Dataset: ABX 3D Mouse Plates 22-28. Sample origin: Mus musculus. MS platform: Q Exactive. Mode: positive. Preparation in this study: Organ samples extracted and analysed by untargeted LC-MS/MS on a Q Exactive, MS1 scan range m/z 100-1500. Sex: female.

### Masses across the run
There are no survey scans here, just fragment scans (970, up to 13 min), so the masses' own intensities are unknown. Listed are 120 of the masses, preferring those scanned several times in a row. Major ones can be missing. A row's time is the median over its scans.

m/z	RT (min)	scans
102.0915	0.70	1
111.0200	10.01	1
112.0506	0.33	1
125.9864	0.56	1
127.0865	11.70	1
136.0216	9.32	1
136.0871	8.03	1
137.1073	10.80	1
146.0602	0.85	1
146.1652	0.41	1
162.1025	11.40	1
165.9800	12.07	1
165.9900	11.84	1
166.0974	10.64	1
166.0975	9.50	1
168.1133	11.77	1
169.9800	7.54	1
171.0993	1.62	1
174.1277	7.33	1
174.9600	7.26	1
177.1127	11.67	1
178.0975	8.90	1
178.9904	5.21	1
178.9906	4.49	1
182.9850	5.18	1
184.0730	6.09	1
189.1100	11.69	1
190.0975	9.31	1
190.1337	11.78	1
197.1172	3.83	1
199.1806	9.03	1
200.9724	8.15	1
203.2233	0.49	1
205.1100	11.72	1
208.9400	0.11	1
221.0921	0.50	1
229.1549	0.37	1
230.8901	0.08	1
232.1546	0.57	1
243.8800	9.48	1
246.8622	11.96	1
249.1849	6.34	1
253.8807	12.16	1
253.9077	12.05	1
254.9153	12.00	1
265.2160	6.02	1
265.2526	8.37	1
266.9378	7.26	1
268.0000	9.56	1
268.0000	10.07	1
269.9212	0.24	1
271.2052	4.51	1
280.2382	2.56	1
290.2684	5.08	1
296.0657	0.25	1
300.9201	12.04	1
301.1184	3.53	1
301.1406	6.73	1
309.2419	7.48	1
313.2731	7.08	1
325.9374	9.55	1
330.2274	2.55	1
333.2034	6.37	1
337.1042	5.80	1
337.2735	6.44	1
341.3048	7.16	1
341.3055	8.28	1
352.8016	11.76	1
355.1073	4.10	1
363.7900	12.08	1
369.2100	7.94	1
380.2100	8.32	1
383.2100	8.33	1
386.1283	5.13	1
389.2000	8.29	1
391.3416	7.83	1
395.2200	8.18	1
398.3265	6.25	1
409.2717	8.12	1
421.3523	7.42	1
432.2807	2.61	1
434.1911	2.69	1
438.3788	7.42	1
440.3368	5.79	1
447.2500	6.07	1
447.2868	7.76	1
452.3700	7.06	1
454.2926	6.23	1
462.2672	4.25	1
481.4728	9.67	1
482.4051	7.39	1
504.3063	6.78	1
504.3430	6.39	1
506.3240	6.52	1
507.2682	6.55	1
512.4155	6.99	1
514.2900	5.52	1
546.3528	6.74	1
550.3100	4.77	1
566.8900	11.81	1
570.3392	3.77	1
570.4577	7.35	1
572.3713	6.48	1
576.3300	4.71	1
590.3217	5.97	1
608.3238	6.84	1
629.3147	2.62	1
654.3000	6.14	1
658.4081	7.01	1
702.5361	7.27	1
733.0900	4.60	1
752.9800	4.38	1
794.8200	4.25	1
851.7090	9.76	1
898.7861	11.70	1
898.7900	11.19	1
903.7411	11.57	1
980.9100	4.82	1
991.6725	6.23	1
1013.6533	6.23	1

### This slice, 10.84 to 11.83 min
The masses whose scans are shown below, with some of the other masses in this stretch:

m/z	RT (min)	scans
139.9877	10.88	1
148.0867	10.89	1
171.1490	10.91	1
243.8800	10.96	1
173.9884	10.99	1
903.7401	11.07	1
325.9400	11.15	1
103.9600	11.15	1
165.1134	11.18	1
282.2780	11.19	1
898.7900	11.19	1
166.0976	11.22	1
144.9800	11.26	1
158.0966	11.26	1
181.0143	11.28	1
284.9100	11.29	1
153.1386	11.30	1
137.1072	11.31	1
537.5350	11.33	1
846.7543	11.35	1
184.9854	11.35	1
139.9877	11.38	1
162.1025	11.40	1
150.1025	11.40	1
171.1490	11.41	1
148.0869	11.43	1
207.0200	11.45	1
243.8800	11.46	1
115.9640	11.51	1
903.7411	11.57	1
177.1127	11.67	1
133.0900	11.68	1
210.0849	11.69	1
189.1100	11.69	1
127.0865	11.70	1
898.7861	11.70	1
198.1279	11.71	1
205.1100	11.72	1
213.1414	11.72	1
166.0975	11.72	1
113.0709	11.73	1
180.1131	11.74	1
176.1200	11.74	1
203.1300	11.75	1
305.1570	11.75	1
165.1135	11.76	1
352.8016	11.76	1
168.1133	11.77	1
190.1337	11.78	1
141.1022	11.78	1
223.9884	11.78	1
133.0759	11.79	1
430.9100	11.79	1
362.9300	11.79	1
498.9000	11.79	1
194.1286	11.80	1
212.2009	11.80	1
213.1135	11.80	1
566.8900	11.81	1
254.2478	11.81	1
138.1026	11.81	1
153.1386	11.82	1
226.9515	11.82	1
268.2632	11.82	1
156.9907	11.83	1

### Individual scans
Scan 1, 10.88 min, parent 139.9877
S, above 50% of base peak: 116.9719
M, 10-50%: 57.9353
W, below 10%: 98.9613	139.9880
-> Reads as inorganic or metal-containing ion. Estimated probability 0.80.

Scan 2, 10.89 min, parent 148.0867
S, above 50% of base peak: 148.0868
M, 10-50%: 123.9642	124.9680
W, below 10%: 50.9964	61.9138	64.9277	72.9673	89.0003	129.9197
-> Tentative composition C8H10N3+. A better scan would help confirm this.

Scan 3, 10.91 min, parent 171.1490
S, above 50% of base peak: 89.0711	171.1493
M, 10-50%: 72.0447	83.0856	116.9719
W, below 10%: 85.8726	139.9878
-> [M+H]+ of C9H18N2O; best candidate, uncertain: 3-Cyclohexyl-1,1-dimethylurea, CN(C)C(=O)NC1CCCCC1. Estimated probability 0.57.
Peak formulas, by exact mass:
  72.0447 = C3H6NO+ loss of C6H13N
  83.0856 = C6H11+ loss of C3H8N2O
  89.0711 = C3H9N2O+ loss of C6H10
  171.1493 = C9H19N2O+ (precursor)
Chance of each structure for C9H18N2O [M+H]+:
  0.57 3-Cyclohexyl-1,1-dimethylurea, CN(C)C(=O)NC1CCCCC1
  0.43 something else

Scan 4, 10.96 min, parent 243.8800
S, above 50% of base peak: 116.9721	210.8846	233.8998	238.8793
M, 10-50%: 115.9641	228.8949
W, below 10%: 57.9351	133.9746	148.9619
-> Reads as inorganic or metal-containing ion. Estimated probability 0.80.

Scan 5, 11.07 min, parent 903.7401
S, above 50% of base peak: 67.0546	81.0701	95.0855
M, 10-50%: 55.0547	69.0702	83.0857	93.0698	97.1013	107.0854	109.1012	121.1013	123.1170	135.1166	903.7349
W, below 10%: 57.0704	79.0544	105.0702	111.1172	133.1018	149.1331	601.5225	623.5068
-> Ion C57H100NaO6+, likely [M+Na]+ of C57H100O6; structure open. Estimated probability 0.89. Likely class: Glycerolipids.
Peak formulas, by exact mass:
  55.0547 = C4H7+
  57.0704 = C4H9+
  67.0546 = C5H7+
  69.0702 = C5H9+
  79.0544 = C6H7+
  81.0701 = C6H9+
  83.0857 = C6H11+
  93.0698 = C7H9+
  95.0855 = C7H11+
  97.1013 = C7H13+
  105.0702 = C8H9+
  107.0854 = C8H11+
  109.1012 = C8H13+
  111.1172 = C8H15+
  121.1013 = C9H13+
  123.1170 = C9H15+
  133.1018 = C10H13+
  135.1166 = C10H15+
  149.1331 = C11H17+
  903.7349 = C57H100NaO6+ (precursor)

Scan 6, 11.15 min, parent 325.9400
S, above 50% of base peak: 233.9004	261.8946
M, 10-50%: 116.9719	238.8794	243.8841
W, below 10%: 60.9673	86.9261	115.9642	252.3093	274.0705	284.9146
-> Reads as inorganic or metal-containing ion. Estimated probability 0.80.

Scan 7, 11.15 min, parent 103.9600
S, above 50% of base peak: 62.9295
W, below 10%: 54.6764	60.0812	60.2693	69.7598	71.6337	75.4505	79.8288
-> Reads as inorganic or metal-containing ion. A better scan would help confirm this. Estimated probability 0.78.

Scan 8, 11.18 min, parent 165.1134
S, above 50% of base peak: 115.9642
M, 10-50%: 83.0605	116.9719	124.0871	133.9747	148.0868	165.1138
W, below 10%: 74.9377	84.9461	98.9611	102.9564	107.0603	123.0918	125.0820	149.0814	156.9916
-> Tentative composition C8H13N4+. A better scan would help confirm this. Some main peaks are unassigned, so the spectrum may be mixed.

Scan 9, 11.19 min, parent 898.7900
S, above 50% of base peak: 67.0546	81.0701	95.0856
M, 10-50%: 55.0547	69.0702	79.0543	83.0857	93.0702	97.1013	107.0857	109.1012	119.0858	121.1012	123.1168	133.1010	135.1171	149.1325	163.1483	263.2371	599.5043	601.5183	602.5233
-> triacylglycerol; TG 54:5; C57H100O6; [M+NH4]+.
Peak formulas, by exact mass:
  55.0547 = C4H7+
  67.0546 = C5H7+
  69.0702 = C5H9+
  79.0543 = C6H7+
  81.0701 = C6H9+
  83.0857 = C6H11+
  93.0702 = C7H9+
  95.0856 = C7H11+
  97.1013 = C7H13+
  107.0857 = C8H11+
  109.1012 = C8H13+
  119.0858 = C9H11+
  121.1012 = C9H13+
  123.1168 = C9H15+
  133.1010 = C10H13+
  135.1171 = C10H15+
  149.1325 = C11H17+
  163.1483 = C12H19+
  263.2371 = C18H31O+
  599.5043 = C39H67O4+
  601.5183 = C39H69O4+

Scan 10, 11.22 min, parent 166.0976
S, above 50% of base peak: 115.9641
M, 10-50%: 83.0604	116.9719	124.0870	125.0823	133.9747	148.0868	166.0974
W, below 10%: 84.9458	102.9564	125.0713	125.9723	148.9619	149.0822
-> Ion formula C8H12N3O+; adduct and structure open. A better scan would help confirm this. Some main peaks are unassigned, so the spectrum may be mixed.

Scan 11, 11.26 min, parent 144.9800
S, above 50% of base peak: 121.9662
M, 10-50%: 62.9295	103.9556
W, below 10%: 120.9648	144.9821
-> Reads as inorganic or metal-containing ion. A better scan would help confirm this. Estimated probability 0.78.

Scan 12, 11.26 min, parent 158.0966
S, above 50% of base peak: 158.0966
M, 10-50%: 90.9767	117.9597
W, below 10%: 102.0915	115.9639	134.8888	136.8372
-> Reads as inorganic or metal-containing ion. A better scan would help confirm this. Estimated probability 0.78.

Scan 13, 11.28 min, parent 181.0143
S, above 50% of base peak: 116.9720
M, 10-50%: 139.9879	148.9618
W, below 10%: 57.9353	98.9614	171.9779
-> Reads as inorganic or metal-containing ion. Estimated probability 0.80.

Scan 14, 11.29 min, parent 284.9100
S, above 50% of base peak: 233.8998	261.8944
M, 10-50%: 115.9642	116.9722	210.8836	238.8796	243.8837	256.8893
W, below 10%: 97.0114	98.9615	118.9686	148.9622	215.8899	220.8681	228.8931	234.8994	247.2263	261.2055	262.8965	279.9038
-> Reads as inorganic or metal-containing ion. Estimated probability 0.80.

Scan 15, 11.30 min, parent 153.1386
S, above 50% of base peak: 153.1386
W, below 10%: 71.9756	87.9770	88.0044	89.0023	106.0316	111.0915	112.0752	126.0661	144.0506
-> Ion formula C9H17N2+; adduct and structure open. A better scan would help confirm this.

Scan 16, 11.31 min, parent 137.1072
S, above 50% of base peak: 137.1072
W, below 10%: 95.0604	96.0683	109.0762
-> Ion C8H13N2+, likely [M+H]+ of C8H12N2; structure open. Estimated probability 0.96.
Peak formulas, by exact mass:
  95.0604 = C5H7N2+ loss of C3H6
  109.0762 = C6H9N2+ loss of C2H4
  137.1072 = C8H13N2+ (precursor)
Chance of each structure for C8H12N2 [M+H]+:
  0.07 2-cyclobutyl-1-methylimidazole, Cn1ccnc1C1CCC1
  0.04 2-Methyl-3-propylpyrazine, CCCc1nccnc1C
  0.89 something else

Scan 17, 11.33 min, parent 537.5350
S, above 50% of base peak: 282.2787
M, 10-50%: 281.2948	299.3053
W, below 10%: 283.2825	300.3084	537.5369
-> [M+H]+ of C34H68N2O2; a weak lead is N-[2-(hexadecanoylamino)ethyl]hexadecanamide, CCCCCCCCCCCCCCCC(=O)NCCNC(=O)CCCCCCCCCCCCCCC or something close to it. Estimated probability 0.68. Likely class: Fatty Acyls.
Peak formulas, by exact mass:
  281.2948 = C18H37N2+
  282.2787 = C18H36NO+
  299.3053 = C18H39N2O+
  537.5369 = C34H69N2O2+ (precursor)

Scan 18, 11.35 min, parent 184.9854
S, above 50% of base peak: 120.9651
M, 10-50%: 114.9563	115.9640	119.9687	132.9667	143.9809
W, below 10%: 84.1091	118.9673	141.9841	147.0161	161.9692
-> Reads as inorganic or metal-containing ion. Estimated probability 0.80.

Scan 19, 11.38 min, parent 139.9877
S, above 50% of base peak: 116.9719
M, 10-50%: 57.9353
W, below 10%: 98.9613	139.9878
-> Reads as inorganic or metal-containing ion. Estimated probability 0.80.

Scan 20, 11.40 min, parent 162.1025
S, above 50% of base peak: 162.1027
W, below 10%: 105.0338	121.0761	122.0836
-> Tentative composition C9H12N3+. Estimated probability 0.68.
Peak formulas, by exact mass:
  121.0761 = C7H9N2+ loss of C2H3N
  122.0836 = C7H10N2+•
  162.1027 = C9H12N3+ (precursor)

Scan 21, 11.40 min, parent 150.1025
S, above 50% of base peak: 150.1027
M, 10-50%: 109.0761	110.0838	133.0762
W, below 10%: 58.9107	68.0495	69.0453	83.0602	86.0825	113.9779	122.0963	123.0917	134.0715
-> Ion formula C8H12N3+; adduct and structure open. Estimated probability 1.00.
Peak formulas, by exact mass:
  68.0495 = C4H6N+ loss of C4H6N2
  69.0453 = C3H5N2+ loss of C5H7N
  83.0602 = C4H7N2+ loss of C4H5N
  109.0761 = C6H9N2+ loss of C2H3N
  123.0917 = C7H11N2+ loss of HCN
  133.0762 = C8H9N2+ loss of NH3
  134.0715 = C7H8N3+ loss of CH4
  150.1027 = C8H12N3+ (precursor)

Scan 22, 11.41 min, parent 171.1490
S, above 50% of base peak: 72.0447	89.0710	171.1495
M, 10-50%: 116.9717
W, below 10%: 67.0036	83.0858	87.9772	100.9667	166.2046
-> [M+H]+ of C9H18N2O; best candidate, uncertain: 3-Cyclohexyl-1,1-dimethylurea, CN(C)C(=O)NC1CCCCC1. Estimated probability 0.57.
Peak formulas, by exact mass:
  72.0447 = C3H6NO+ loss of C6H13N
  83.0858 = C6H11+ loss of C3H8N2O
  89.0710 = C3H9N2O+ loss of C6H10
  171.1495 = C9H19N2O+ (precursor)
Chance of each structure for C9H18N2O [M+H]+:
  0.57 3-Cyclohexyl-1,1-dimethylurea, CN(C)C(=O)NC1CCCCC1
  0.43 something else

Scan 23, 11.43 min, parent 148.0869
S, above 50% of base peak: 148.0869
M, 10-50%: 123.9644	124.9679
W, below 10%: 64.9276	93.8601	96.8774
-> Ion formula C8H10N3+; adduct and structure open. A better scan would help confirm this.

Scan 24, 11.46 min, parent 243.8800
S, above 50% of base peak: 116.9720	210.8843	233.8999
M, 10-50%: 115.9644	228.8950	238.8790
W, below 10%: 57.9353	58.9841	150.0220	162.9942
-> Reads as inorganic or metal-containing ion. Estimated probability 0.80.

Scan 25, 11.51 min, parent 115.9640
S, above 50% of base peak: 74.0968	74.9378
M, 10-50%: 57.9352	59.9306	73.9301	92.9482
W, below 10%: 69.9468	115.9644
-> Reads as inorganic or metal-containing ion. Estimated probability 0.80.

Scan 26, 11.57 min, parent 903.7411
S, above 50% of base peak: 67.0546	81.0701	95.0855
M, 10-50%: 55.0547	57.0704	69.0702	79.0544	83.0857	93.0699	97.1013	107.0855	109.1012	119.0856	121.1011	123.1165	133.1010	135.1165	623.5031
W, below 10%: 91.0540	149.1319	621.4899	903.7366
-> Ion C57H100NaO6+, likely [M+Na]+ of C57H100O6; structure open. Estimated probability 0.90. Likely class: Glycerolipids.
Peak formulas, by exact mass:
  55.0547 = C4H7+
  57.0704 = C4H9+
  67.0546 = C5H7+
  69.0702 = C5H9+
  79.0544 = C6H7+
  81.0701 = C6H9+
  83.0857 = C6H11+
  91.0540 = C7H7+
  93.0699 = C7H9+
  95.0855 = C7H11+
  97.1013 = C7H13+
  107.0855 = C8H11+
  109.1012 = C8H13+
  119.0856 = C9H11+
  121.1011 = C9H13+
  123.1165 = C9H15+
  133.1010 = C10H13+
  135.1165 = C10H15+
  149.1319 = C11H17+
  621.4899 = C41H65O4+
  903.7366 = C57H100NaO6+ (precursor)

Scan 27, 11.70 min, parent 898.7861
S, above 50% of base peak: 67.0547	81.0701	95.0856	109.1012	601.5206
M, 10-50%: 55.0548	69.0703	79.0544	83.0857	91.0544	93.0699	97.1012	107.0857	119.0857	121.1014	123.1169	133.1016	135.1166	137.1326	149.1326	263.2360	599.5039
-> [M+NH4]+ of TG 54:5, C57H100O6 (rule-based lipid annotation). Sum composition; the individual chains are not resolved.
Peak formulas, by exact mass:
  55.0548 = C4H7+
  67.0547 = C5H7+
  69.0703 = C5H9+
  79.0544 = C6H7+
  81.0701 = C6H9+
  83.0857 = C6H11+
  91.0544 = C7H7+
  93.0699 = C7H9+
  95.0856 = C7H11+
  97.1012 = C7H13+
  107.0857 = C8H11+
  109.1012 = C8H13+
  119.0857 = C9H11+
  121.1014 = C9H13+
  123.1169 = C9H15+
  133.1016 = C10H13+
  135.1166 = C10H15+
  137.1326 = C10H17+
  149.1326 = C11H17+
  599.5039 = C39H67O4+
  601.5206 = C39H69O4+

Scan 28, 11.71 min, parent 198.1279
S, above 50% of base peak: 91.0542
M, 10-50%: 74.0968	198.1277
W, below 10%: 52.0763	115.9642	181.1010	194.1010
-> Ion formula C14H16N+; adduct and structure open. Estimated probability 1.00. Likely class: Benzene and substituted derivatives.
Peak formulas, by exact mass:
  91.0542 = C7H7+
  181.1010 = C14H13+ loss of NH3
  198.1277 = C14H16N+ (precursor)

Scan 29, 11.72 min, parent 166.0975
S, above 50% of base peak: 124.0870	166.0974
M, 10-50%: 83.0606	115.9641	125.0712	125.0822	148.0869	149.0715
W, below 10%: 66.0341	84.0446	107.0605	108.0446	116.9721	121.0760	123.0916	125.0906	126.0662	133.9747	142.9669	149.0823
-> Ion C8H12N3O+, likely [M+H]+ of C8H11N3O; structure open. Estimated probability 0.86.
Peak formulas, by exact mass:
  83.0606 = C4H7N2+ loss of C4H5NO
  107.0605 = C6H7N2+ loss of C2H5NO
  124.0870 = C6H10N3+ loss of C2H2O
  125.0712 = C6H9N2O+ loss of C2H3N
  148.0869 = C8H10N3+ loss of H2O
  149.0715 = C8H9N2O+ loss of NH3
  166.0974 = C8H12N3O+ (precursor)
Chance of each structure for C8H11N3O [M+H]+:
  0.09 N-(2,5-dimethylpyrimidin-4-yl)acetamide, CC(=O)Nc1nc(C)ncc1C (in silico)
  0.04 CC(=O)Nc1cnc(C)nc1C (in silico)
  0.04 CC(=O)Nc1nc(C)cnc1C (in silico)
  0.83 something else

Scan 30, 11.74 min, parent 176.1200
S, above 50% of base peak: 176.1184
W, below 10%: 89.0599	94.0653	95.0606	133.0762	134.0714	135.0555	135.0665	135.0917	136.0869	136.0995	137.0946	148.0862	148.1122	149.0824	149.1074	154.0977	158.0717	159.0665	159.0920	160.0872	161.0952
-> Ion formula C10H14N3+; adduct and structure open. Estimated probability 0.92.
Peak formulas, by exact mass:
  94.0653 = C6H8N+ loss of C4H6N2
  95.0606 = C5H7N2+ loss of C5H7N
  133.0762 = C8H9N2+ loss of C2H5N
  134.0714 = C7H8N3+ loss of C3H6
  135.0917 = C8H11N2+ loss of C2H3N
  136.0869 = C7H10N3+ loss of C3H4
  136.0995 = C8H12N2+•
  137.0946 = C7H11N3+•
  148.0862 = C8H10N3+ loss of C2H4
  149.1074 = C9H13N2+ loss of HCN
  159.0920 = C10H11N2+ loss of NH3
  160.0872 = C9H10N3+ loss of CH4
  161.0952 = C9H11N3+•
  176.1184 = C10H14N3+ (precursor)

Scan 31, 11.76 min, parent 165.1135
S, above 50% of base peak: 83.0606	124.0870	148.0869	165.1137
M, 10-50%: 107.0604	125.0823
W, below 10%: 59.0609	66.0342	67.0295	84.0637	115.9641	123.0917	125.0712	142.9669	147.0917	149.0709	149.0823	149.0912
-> Ion formula C8H13N4+; adduct and structure open. Estimated probability 1.00.
Peak formulas, by exact mass:
  66.0342 = C4H4N+ loss of C4H9N3
  83.0606 = C4H7N2+ loss of C4H6N2
  107.0604 = C6H7N2+ loss of C2H6N2
  123.0917 = C7H11N2+ loss of CH2N2
  124.0870 = C6H10N3+ loss of C2H3N
  125.0823 = C5H9N4+ loss of C3H4
  148.0869 = C8H10N3+ loss of NH3
  149.0823 = C7H9N4+ loss of CH4
  165.1137 = C8H13N4+ (precursor)

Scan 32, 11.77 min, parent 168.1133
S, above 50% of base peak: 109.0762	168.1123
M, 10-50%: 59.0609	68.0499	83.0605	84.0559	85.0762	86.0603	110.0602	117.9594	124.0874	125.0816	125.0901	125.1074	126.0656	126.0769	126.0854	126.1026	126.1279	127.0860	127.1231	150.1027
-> Ion formula C8H14N3O+; adduct and structure open. Estimated probability 0.99.
Peak formulas, by exact mass:
  59.0609 = C2H7N2+
  68.0499 = C4H6N+
  83.0605 = C4H7N2+ loss of C4H7NO
  84.0559 = C3H6N3+ loss of C5H8O
  85.0762 = C4H9N2+ loss of C4H5NO
  86.0603 = C4H8NO+ loss of C4H6N2
  109.0762 = C6H9N2+ loss of C2H5NO
  110.0602 = C6H8NO+ loss of C2H6N2
  124.0874 = C6H10N3+ loss of C2H4O
  125.1074 = C7H13N2+ loss of HNCO
  126.0656 = C5H8N3O+ loss of C3H6
  126.1026 = C6H12N3+ loss of C2H2O
  127.0860 = C6H11N2O+ loss of C2H3N
  150.1027 = C8H12N3+ loss of H2O
  168.1123 = C8H14N3O+ (precursor)

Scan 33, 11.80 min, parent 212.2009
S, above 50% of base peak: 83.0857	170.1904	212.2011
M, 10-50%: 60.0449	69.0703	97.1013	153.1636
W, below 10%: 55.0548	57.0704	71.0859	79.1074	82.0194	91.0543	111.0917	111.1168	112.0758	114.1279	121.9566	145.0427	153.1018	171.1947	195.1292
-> Ion formula C13H26NO+; adduct and structure open. Estimated probability 1.00.
Peak formulas, by exact mass:
  55.0548 = C4H7+
  57.0704 = C4H9+
  60.0449 = C2H6NO+
  69.0703 = C5H9+
  71.0859 = C5H11+
  83.0857 = C6H11+
  91.0543 = C7H7+
  97.1013 = C7H13+
  111.1168 = C8H15+
  153.1636 = C11H21+ loss of C2H5NO
  170.1904 = C11H24N+ loss of C2H2O
  212.2011 = C13H26NO+ (precursor)

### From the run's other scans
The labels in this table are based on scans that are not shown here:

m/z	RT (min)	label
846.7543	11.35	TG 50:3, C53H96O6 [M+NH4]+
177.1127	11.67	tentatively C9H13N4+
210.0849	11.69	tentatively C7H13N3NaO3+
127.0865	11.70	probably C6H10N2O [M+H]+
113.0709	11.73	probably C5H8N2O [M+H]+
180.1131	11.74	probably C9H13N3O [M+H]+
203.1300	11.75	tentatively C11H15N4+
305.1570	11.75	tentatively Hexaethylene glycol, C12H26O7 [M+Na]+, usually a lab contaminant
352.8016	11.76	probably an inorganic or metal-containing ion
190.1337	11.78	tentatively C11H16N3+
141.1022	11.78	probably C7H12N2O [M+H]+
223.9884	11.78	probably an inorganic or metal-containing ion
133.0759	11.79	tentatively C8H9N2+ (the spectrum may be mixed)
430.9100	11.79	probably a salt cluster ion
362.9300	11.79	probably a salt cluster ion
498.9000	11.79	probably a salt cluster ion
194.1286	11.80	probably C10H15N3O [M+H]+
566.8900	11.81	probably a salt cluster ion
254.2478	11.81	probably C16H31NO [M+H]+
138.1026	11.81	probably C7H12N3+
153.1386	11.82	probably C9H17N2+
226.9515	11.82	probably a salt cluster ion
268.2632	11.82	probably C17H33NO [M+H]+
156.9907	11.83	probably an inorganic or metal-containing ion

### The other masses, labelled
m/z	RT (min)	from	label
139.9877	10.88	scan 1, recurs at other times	probably an inorganic or metal-containing ion (perhaps background, or a peak's tail)
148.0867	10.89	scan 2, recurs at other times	tentatively C8H10N3+ (perhaps background, or a peak's tail)
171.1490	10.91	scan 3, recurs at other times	tentatively 3-Cyclohexyl-1,1-dimethylurea, C9H18N2O [M+H]+ (perhaps background, or a peak's tail)
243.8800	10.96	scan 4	probably an inorganic or metal-containing ion
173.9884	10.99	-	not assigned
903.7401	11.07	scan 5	probably C57H100O6 [M+Na]+
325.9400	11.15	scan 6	probably an inorganic or metal-containing ion
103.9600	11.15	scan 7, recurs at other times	probably an inorganic or metal-containing ion (perhaps background, or a peak's tail)
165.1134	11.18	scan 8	tentatively C8H13N4+ (the spectrum may be mixed)
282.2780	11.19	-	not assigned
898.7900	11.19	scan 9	TG 54:5, C57H100O6 [M+NH4]+
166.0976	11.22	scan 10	probably C8H12N3O+ (the spectrum may be mixed)
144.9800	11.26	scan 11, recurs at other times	probably an inorganic or metal-containing ion (perhaps background, or a peak's tail)
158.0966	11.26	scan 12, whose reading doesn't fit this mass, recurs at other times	not assigned (perhaps background, or a peak's tail)
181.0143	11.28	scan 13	probably an inorganic or metal-containing ion
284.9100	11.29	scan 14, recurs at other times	probably an inorganic or metal-containing ion (perhaps background, or a peak's tail)
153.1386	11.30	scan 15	probably C9H17N2+
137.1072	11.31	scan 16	probably C8H12N2 [M+H]+
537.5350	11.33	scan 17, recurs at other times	tentatively N-[2-(hexadecanoylamino)ethyl]hexadecanamide or an isomer, C34H68N2O2 [M+H]+, usually a lab contaminant (perhaps background, or a peak's tail)
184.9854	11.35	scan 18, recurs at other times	probably an inorganic or metal-containing ion (perhaps background, or a peak's tail)
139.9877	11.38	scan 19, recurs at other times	probably an inorganic or metal-containing ion (perhaps background, or a peak's tail)
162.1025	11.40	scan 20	tentatively C9H12N3+
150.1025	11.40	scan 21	C8H12N3+
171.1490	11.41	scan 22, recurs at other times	tentatively 3-Cyclohexyl-1,1-dimethylurea, C9H18N2O [M+H]+ (perhaps background, or a peak's tail)
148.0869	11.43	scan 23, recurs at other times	probably C8H10N3+ (perhaps background, or a peak's tail)
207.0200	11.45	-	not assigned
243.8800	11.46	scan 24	probably an inorganic or metal-containing ion
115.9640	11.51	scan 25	probably an inorganic or metal-containing ion
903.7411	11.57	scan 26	probably C57H100O6 [M+Na]+
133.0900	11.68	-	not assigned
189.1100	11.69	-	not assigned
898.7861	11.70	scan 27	TG 54:5, C57H100O6 [M+NH4]+
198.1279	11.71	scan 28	C14H16N+
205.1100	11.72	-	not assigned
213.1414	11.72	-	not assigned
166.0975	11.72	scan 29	probably C8H11N3O [M+H]+
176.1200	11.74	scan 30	C10H14N3+
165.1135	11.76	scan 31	C8H13N4+
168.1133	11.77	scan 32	C8H14N3O+
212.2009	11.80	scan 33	C13H26NO+
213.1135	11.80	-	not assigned